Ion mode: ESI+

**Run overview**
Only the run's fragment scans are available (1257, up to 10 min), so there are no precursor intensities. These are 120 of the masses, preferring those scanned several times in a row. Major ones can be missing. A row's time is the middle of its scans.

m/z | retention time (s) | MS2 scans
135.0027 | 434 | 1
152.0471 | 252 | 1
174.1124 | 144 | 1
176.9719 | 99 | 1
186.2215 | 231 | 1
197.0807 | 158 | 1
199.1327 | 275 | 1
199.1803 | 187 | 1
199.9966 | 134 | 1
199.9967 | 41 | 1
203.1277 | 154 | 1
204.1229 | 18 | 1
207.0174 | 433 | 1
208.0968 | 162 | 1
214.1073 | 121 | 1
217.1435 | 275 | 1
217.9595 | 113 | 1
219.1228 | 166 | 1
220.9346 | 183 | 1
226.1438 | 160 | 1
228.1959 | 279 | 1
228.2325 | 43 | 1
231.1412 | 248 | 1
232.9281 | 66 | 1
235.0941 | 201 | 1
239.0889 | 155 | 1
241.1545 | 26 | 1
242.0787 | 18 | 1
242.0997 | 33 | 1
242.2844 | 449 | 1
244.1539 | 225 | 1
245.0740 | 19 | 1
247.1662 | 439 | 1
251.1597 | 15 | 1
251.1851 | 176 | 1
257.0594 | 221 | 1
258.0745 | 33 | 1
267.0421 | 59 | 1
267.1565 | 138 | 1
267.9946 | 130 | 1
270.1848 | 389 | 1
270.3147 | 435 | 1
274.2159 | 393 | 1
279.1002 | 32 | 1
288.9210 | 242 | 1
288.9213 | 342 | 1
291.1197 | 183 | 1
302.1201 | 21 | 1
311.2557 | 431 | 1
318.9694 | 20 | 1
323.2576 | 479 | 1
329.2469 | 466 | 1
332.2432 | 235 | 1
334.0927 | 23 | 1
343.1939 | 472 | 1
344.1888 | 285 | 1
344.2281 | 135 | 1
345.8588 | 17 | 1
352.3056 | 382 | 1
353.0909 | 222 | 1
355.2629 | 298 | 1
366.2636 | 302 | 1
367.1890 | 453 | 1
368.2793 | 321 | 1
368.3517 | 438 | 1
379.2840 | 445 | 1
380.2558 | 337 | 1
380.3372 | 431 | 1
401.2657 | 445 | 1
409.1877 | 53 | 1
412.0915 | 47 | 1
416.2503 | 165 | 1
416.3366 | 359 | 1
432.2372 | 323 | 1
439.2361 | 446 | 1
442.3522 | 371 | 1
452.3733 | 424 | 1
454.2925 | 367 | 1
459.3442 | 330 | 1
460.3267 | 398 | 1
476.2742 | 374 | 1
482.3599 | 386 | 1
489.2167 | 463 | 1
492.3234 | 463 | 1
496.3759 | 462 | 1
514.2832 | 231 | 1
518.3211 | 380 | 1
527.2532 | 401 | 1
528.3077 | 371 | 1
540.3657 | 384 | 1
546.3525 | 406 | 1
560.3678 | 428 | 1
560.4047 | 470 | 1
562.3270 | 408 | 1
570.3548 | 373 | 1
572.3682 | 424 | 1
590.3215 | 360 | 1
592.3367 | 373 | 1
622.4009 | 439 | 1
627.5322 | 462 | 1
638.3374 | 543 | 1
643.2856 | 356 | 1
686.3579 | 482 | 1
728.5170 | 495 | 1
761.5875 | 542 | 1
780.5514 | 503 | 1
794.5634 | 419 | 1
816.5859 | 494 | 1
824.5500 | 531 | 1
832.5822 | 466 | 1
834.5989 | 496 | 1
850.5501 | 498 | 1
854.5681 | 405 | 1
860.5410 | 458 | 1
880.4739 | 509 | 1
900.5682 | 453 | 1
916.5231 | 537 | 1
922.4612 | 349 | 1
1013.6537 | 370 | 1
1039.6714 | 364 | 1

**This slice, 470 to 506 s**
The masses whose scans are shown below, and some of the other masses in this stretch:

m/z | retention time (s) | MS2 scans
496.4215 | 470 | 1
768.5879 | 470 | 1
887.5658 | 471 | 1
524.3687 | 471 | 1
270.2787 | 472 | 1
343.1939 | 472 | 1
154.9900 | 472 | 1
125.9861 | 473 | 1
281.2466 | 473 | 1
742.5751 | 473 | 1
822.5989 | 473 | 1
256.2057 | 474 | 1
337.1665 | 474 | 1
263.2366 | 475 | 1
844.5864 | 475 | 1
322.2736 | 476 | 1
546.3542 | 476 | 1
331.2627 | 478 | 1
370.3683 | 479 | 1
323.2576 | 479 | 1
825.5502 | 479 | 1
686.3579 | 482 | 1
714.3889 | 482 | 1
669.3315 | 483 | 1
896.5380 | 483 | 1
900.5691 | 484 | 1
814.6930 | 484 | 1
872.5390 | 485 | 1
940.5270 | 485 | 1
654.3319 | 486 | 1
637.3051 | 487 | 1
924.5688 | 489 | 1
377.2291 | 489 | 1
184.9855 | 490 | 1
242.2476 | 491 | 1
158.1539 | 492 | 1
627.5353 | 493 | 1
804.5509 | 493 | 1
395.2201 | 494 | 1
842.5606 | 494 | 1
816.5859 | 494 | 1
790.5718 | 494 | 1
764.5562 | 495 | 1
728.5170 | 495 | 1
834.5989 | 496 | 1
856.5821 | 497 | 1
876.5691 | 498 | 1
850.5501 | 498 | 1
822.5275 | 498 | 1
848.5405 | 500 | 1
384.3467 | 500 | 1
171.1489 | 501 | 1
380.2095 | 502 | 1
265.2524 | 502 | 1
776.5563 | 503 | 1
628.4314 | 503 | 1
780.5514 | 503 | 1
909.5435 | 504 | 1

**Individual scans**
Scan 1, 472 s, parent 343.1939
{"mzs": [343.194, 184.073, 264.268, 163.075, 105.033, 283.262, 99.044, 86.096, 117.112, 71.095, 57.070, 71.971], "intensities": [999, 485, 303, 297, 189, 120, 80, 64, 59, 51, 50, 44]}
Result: By mass alone: 99.044 C5H7O2+, 86.096 C5H12N+, 57.070 C4H9+. Formula: undetermined. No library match.

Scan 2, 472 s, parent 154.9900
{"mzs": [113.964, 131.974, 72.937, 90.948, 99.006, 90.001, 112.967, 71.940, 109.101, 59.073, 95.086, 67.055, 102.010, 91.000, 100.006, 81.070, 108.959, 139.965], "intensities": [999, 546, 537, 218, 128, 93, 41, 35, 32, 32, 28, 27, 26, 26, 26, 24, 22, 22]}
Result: Reads as inorganic or metal-containing ion.

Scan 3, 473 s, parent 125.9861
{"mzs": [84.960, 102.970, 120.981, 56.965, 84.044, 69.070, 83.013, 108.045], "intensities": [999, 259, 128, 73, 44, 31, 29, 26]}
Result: Probably not a sample metabolite as such: calcium adduct ion, CaC3H4NO2+.

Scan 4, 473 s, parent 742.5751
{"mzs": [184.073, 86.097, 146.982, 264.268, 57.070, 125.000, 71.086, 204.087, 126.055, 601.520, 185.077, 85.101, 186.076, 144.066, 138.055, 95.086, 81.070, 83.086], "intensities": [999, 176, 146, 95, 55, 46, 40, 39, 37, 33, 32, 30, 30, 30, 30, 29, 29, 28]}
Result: C42H81NO7P+; most likely C42H80NO7P as [M+H]+. No structure assigned. This scan alone may not settle the call.
Peak formulas, by exact mass: m/z 57.070 C4H9+ | m/z 71.086 C5H11+ | m/z 86.097 C5H12N+ | m/z 125.000 C2H6O4P+ | m/z 184.073 C5H15NO4P+ | m/z 264.268 C18H34N+

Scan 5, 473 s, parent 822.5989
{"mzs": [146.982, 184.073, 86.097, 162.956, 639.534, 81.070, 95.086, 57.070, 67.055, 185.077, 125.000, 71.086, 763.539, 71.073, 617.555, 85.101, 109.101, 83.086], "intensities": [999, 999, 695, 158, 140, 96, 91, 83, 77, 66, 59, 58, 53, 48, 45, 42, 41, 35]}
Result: Best ion formula, uncertain: C47H85NO8P+.
Peak formulas, by exact mass: m/z 57.070 C4H9+ | m/z 67.055 C5H7+ | m/z 71.086 C5H11+ | m/z 81.070 C6H9+ | m/z 85.101 C6H13+ | m/z 86.097 C5H12N+ | m/z 95.086 C7H11+ | m/z 109.101 C8H13+ | m/z 125.000 C2H6O4P+ | m/z 184.073 C5H15NO4P+

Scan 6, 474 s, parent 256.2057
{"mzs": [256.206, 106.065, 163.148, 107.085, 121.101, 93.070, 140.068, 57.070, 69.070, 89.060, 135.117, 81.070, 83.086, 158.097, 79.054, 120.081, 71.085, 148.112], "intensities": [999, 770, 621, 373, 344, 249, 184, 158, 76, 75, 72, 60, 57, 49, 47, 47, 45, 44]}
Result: C18H26N+; most likely C18H25N as [M+H]+. No structure assigned.
Peak formulas, by exact mass: m/z 57.070 C4H9+ | m/z 69.070 C5H9+ | m/z 71.085 C5H11+ | m/z 79.054 C6H7+ | m/z 81.070 C6H9+ | m/z 83.086 C6H11+ | m/z 93.070 C7H9+ | m/z 106.065 C7H8N+ | m/z 107.085 C8H11+ | m/z 120.081 C8H10N+ | m/z 121.101 C9H13+ | m/z 135.117 C10H15+ | m/z 148.112 C10H14N+ | m/z 158.097 C11H12N+ | m/z 163.148 C12H19+ | m/z 256.206 precursor
Chance of each structure for C18H25N [M+H]+: 0.29 3,5-diethyl-1-phenyl-2-propyl-2H-pyridine, CCCC1C(CC)=CC(CC)=CN1c1ccccc1 | 0.71 something else

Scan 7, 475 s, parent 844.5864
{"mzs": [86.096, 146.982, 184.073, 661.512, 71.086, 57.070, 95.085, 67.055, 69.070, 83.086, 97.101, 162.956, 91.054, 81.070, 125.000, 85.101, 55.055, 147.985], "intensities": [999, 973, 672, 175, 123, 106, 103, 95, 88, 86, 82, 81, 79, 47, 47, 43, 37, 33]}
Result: By mass alone: 97.101 C7H13+, 95.085 C7H11+, 91.054 C7H7+, 86.096 C5H12N+, 83.086 C6H11+, 71.086 C5H11+, 69.070 C5H9+, 67.055 C5H7+, 57.070 C4H9+. Formula: undetermined. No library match.

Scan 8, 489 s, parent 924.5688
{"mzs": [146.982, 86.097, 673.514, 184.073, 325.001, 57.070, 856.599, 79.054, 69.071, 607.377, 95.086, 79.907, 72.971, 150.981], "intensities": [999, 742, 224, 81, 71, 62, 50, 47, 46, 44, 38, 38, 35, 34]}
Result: By mass alone: 86.097 C5H12N+, 57.070 C4H9+. Formula: undetermined. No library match.

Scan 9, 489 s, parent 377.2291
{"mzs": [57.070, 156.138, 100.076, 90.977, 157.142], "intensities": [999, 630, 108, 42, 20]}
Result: By mass alone: 156.138 C9H18NO+, 100.076 C5H10NO+, 57.070 C4H9+. Formula: undetermined. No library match.

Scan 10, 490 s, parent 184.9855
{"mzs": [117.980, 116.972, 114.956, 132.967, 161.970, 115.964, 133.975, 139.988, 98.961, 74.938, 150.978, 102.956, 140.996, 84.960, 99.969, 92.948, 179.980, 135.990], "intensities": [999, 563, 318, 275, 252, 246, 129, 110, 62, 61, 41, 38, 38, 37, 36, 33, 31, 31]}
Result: Reads as inorganic or metal-containing ion.

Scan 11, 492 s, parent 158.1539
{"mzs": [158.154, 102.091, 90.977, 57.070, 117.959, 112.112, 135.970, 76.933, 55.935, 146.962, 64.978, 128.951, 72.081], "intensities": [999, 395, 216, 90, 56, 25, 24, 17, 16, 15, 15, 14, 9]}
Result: C9H20NO+; most likely C9H19NO as [M+H]+. No structure assigned.
Peak formulas, by exact mass: m/z 57.070 C4H9+ | m/z 102.091 C5H12NO+ | m/z 112.112 C7H14N+ | m/z 158.154 precursor

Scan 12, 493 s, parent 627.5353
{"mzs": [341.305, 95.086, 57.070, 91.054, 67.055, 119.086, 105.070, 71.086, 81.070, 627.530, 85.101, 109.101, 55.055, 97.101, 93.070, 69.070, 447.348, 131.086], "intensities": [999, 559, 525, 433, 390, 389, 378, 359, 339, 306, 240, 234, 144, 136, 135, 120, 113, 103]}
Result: Best ion formula, uncertain: C41H71O4+.
Peak formulas, by exact mass: m/z 55.055 C4H7+ | m/z 57.070 C4H9+ | m/z 67.055 C5H7+ | m/z 69.070 C5H9+ | m/z 71.086 C5H11+ | m/z 81.070 C6H9+ | m/z 85.101 C6H13+ | m/z 91.054 C7H7+ | m/z 93.070 C7H9+ | m/z 95.086 C7H11+ | m/z 97.101 C7H13+ | m/z 105.070 C8H9+ | m/z 109.101 C8H13+ | m/z 119.086 C9H11+ | m/z 131.086 C10H11+ | m/z 341.305 C21H41O3+ | m/z 447.348 C28H47O4+ | m/z 627.530 precursor

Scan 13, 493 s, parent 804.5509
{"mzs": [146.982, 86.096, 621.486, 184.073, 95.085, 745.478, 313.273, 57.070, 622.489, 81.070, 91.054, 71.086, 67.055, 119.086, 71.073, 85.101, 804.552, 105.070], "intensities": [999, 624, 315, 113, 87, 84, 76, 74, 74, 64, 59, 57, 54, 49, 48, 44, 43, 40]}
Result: A weak lead: PC 36:4, C44H80NO8P, [M+Na]+.
Peak formulas, by exact mass: m/z 57.070 C4H9+ | m/z 67.055 C5H7+ | m/z 71.086 C5H11+ | m/z 81.070 C6H9+ | m/z 85.101 C6H13+ | m/z 86.096 C5H12N+ | m/z 91.054 C7H7+ | m/z 95.085 C7H11+ | m/z 105.070 C8H9+ | m/z 119.086 C9H11+ | m/z 146.982 C2H5NaO4P+ | m/z 313.273 C19H37O3+ | m/z 745.478 C41H71NaO8P+ | m/z 804.552 precursor

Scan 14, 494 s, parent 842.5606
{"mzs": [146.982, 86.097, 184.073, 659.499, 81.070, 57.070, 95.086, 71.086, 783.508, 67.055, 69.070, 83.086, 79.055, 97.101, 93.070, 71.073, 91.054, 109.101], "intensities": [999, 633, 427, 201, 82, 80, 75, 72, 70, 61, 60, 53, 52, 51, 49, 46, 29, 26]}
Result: By mass alone: 97.101 C7H13+, 95.086 C7H11+, 86.097 C5H12N+, 83.086 C6H11+, 81.070 C6H9+, 79.055 C6H7+, 71.086 C5H11+, 69.070 C5H9+, 67.055 C5H7+, 57.070 C4H9+. Formula: undetermined. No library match.

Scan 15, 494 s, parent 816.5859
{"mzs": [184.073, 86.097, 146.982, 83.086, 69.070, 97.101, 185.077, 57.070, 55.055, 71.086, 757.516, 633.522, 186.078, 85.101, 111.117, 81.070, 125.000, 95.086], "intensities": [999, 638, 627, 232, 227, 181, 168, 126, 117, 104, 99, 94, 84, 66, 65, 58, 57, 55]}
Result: By mass alone: 111.117 C8H15+, 97.101 C7H13+, 95.086 C7H11+, 86.097 C5H12N+, 85.101 C6H13+, 83.086 C6H11+, 81.070 C6H9+, 71.086 C5H11+, 69.070 C5H9+, 57.070 C4H9+, 55.055 C4H7+. Formula: undetermined. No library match.

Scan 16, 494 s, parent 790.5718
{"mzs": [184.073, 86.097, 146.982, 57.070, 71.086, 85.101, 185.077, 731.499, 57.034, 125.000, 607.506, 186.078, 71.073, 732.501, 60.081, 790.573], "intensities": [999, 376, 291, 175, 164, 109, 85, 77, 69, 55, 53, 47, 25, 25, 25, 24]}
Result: Best ion formula, uncertain: C44H82NNaO7P+. Class: Glycerophospholipids.
Peak formulas, by exact mass: m/z 57.034 C3H5O+ | m/z 57.070 C4H9+ | m/z 71.086 C5H11+ | m/z 85.101 C6H13+ | m/z 86.097 C5H12N+ | m/z 146.982 C2H5NaO4P+ | m/z 731.499 C41H73NaO7P+ | m/z 790.573 precursor

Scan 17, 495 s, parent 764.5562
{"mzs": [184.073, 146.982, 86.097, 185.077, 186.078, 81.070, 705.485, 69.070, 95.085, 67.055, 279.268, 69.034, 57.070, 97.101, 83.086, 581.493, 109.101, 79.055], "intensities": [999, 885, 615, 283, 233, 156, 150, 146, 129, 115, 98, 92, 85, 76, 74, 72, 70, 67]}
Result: Best ion formula, uncertain: C42H80NNaO7P+. Class: Glycerophospholipids.
Peak formulas, by exact mass: m/z 57.070 C4H9+ | m/z 67.055 C5H7+ | m/z 69.034 C4H5O+ | m/z 69.070 C5H9+ | m/z 79.055 C6H7+ | m/z 81.070 C6H9+ | m/z 83.086 C6H11+ | m/z 86.097 C5H12N+ | m/z 95.085 C7H11+ | m/z 97.101 C7H13+ | m/z 109.101 C8H13+ | m/z 146.982 C2H5NaO4P+ | m/z 279.268 C19H35O+ | m/z 581.493 C39H65O3+ | m/z 705.485 C39H71NaO7P+

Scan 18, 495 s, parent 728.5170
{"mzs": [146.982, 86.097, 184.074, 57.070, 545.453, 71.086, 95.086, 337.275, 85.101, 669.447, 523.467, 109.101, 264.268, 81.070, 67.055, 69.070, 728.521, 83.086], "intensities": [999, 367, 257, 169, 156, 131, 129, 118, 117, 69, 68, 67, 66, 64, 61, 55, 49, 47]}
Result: C38H76NNaO8P+; most likely C38H76NO8P as [M+Na]+. No structure assigned. Class: Glycerophospholipids. This scan alone may not settle the call.
Peak formulas, by exact mass: m/z 57.070 C4H9+ | m/z 67.055 C5H7+ | m/z 69.070 C5H9+ | m/z 71.086 C5H11+ | m/z 81.070 C6H9+ | m/z 83.086 C6H11+ | m/z 85.101 C6H13+ | m/z 86.097 C5H12N+ | m/z 95.086 C7H11+ | m/z 109.101 C8H13+ | m/z 146.982 C2H5NaO4P+ | m/z 264.268 C18H34N+ | m/z 337.275 C21H37O3+ | m/z 545.453 C33H62NaO4+ | m/z 669.447 C35H67NaO8P+ | m/z 728.521 precursor

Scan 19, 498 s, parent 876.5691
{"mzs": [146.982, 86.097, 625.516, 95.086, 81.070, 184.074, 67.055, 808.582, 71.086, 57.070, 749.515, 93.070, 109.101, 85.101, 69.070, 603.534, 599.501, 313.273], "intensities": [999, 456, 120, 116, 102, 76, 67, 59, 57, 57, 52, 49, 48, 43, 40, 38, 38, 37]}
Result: By mass alone: 95.086 C7H11+, 86.097 C5H12N+, 81.070 C6H9+, 71.086 C5H11+, 67.055 C5H7+, 57.070 C4H9+. Formula: undetermined. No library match.

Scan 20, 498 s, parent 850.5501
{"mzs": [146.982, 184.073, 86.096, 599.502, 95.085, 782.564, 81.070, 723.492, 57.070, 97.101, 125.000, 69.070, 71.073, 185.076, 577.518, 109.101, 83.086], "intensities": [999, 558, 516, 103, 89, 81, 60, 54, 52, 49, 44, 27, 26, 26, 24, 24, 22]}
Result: By mass alone: 95.085 C7H11+, 86.096 C5H12N+, 81.070 C6H9+, 57.070 C4H9+. Formula: undetermined. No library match.

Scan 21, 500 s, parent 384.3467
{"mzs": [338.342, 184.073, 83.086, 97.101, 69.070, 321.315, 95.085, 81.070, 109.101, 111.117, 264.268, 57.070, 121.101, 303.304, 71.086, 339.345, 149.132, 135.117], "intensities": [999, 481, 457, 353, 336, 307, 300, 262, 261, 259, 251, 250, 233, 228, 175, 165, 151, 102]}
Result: Neutral losses: CH2O2 to 338.342. By mass alone: 149.132 C11H17+, 135.117 C10H15+, 121.101 C9H13+, 111.117 C8H15+, 109.101 C8H13+, 97.101 C7H13+, 95.085 C7H11+, 83.086 C6H11+, 81.070 C6H9+, 71.086 C5H11+, 69.070 C5H9+, 57.070 C4H9+. Formula: undetermined. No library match.

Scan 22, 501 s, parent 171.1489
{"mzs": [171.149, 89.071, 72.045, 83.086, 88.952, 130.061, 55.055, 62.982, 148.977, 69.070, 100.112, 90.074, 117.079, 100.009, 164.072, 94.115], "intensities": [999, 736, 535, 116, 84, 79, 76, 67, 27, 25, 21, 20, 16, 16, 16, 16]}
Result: C9H19N2O+; most likely C9H18N2O as [M+H]+. No structure assigned.
Peak formulas, by exact mass: m/z 55.055 C4H7+ | m/z 72.045 C3H6NO+ | m/z 83.086 C6H11+ | m/z 89.071 C3H9N2O+ | m/z 171.149 precursor
Chance of each structure for C9H18N2O [M+H]+: 0.27 3-Cyclohexyl-1,1-dimethylurea, CN(C)C(=O)NC1CCCCC1 | 0.73 something else

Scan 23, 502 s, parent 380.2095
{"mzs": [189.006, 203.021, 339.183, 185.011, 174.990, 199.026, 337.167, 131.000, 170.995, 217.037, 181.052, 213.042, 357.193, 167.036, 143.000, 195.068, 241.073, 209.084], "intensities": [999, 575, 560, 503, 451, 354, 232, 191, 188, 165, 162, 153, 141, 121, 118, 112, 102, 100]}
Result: Reads as metal adduct ion.

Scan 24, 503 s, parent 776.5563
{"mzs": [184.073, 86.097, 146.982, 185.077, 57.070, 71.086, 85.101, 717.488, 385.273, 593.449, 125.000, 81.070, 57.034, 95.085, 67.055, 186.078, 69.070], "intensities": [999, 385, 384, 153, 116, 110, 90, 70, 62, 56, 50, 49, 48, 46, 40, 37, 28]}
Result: Best ion formula, uncertain: C45H79NO7P+. This scan alone may not settle the call.
Peak formulas, by exact mass: m/z 57.034 C3H5O+ | m/z 57.070 C4H9+ | m/z 71.086 C5H11+ | m/z 81.070 C6H9+ | m/z 85.101 C6H13+ | m/z 86.097 C5H12N+ | m/z 95.085 C7H11+ | m/z 125.000 C2H6O4P+ | m/z 184.073 C5H15NO4P+ | m/z 385.273 C25H37O3+ | m/z 717.488 C42H70O7P+

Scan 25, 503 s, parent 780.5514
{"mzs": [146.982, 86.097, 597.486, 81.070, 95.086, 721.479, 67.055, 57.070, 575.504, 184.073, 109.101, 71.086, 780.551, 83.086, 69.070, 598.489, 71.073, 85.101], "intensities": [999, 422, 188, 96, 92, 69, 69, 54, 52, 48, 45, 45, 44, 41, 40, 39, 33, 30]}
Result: C42H80NNaO8P+; most likely C42H80NO8P as [M+Na]+. No structure assigned.
Peak formulas, by exact mass: m/z 57.070 C4H9+ | m/z 67.055 C5H7+ | m/z 71.086 C5H11+ | m/z 81.070 C6H9+ | m/z 83.086 C6H11+ | m/z 86.097 C5H12N+ | m/z 95.086 C7H11+ | m/z 109.101 C8H13+ | m/z 146.982 C2H5NaO4P+ | m/z 575.504 C37H67O4+ | m/z 721.479 C39H71NaO8P+ | m/z 780.551 precursor

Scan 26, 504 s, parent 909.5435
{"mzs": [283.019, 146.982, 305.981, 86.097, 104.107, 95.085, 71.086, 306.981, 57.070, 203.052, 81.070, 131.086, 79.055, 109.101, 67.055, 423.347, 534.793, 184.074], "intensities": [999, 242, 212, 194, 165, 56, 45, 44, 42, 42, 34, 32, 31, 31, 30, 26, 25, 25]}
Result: By mass alone: 104.107 C5H14NO+, 95.085 C7H11+, 86.097 C5H12N+. Often a marker: 104.107 (choline); isomers are possible. Formula: undetermined. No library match.

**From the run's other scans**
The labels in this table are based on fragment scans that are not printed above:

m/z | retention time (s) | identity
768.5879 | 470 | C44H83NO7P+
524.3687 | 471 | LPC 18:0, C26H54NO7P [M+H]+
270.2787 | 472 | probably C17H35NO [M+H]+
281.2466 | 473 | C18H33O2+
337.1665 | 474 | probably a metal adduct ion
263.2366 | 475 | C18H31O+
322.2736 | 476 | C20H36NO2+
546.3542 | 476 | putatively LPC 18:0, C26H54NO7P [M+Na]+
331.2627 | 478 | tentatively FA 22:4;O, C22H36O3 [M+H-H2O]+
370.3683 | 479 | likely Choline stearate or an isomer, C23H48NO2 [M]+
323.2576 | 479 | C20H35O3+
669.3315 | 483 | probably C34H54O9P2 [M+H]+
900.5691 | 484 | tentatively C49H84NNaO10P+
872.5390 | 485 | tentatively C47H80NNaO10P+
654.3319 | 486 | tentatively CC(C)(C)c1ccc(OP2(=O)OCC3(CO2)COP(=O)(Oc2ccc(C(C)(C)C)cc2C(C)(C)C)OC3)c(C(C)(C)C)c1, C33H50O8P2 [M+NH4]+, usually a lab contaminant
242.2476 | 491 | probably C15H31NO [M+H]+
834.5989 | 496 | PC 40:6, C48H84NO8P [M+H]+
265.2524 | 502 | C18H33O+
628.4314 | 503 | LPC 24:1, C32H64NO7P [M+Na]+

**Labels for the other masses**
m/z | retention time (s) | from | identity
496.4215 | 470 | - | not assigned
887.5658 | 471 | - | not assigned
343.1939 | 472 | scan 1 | not assigned
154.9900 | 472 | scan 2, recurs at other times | probably an inorganic or metal-containing ion (perhaps background, or a peak's tail)
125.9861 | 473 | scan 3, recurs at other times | probably a calcium adduct ion (perhaps background, or a peak's tail)
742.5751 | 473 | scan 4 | probably C42H80NO7P [M+H]+
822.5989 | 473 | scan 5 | tentatively C47H85NO8P+
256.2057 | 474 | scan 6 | probably C18H25N [M+H]+
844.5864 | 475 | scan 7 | not assigned
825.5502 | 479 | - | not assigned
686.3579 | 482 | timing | probably [M+NH4]+ of the molecule that gives 669.3315 (C34H54O9P2)
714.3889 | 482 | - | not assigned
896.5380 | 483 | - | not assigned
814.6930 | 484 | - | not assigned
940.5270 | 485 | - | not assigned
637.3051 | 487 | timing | probably [M+H]+ of the molecule that gives 654.3319 (C33H50O8P2), usually a lab contaminant
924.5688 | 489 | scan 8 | not assigned
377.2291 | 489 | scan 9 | not assigned
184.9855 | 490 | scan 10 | probably an inorganic or metal-containing ion
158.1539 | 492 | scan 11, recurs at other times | probably C9H19NO [M+H]+ (perhaps background, or a peak's tail)
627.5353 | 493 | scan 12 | tentatively C41H71O4+
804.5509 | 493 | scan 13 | tentatively PC 36:4, C44H80NO8P [M+Na]+
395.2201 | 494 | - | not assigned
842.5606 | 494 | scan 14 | not assigned
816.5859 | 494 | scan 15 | not assigned
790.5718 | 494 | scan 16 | tentatively C44H82NNaO7P+
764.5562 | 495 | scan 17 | tentatively C42H80NNaO7P+
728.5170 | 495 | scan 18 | probably C38H76NO8P [M+Na]+
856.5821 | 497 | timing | probably [M+Na]+ of the molecule that gives 834.5989 (PC 40:6)
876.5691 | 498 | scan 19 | not assigned
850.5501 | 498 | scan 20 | not assigned
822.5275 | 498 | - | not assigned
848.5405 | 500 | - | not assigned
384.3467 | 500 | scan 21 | not assigned
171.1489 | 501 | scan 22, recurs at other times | probably C9H18N2O [M+H]+ (perhaps background, or a peak's tail)
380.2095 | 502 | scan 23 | probably a metal adduct ion
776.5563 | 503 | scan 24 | tentatively C45H79NO7P+
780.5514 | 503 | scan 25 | probably C42H80NO8P [M+Na]+
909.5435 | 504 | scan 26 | not assigned

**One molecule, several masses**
- At 483 s, 2 masses probably come from one molecule, C34H54O9P2: 669.3315 [M+H]+ and 686.3579 [M+NH4]+.
- At 486 s, 2 masses probably come from one molecule, tentatively CC(C)(C)c1ccc(OP2(=O)OCC3(CO2)COP(=O)(Oc2ccc(C(C)(C)C)cc2C(C)(C)C)OC3)c(C(C)(C)C)c1 (C33H50O8P2), usually a lab contaminant: 654.3319 [M+NH4]+ and 637.3051 [M+H]+.
- At 496 s, 2 masses probably come from one molecule, PC 40:6 (C48H84NO8P): 834.5989 [M+H]+ and 856.5821 [M+Na]+.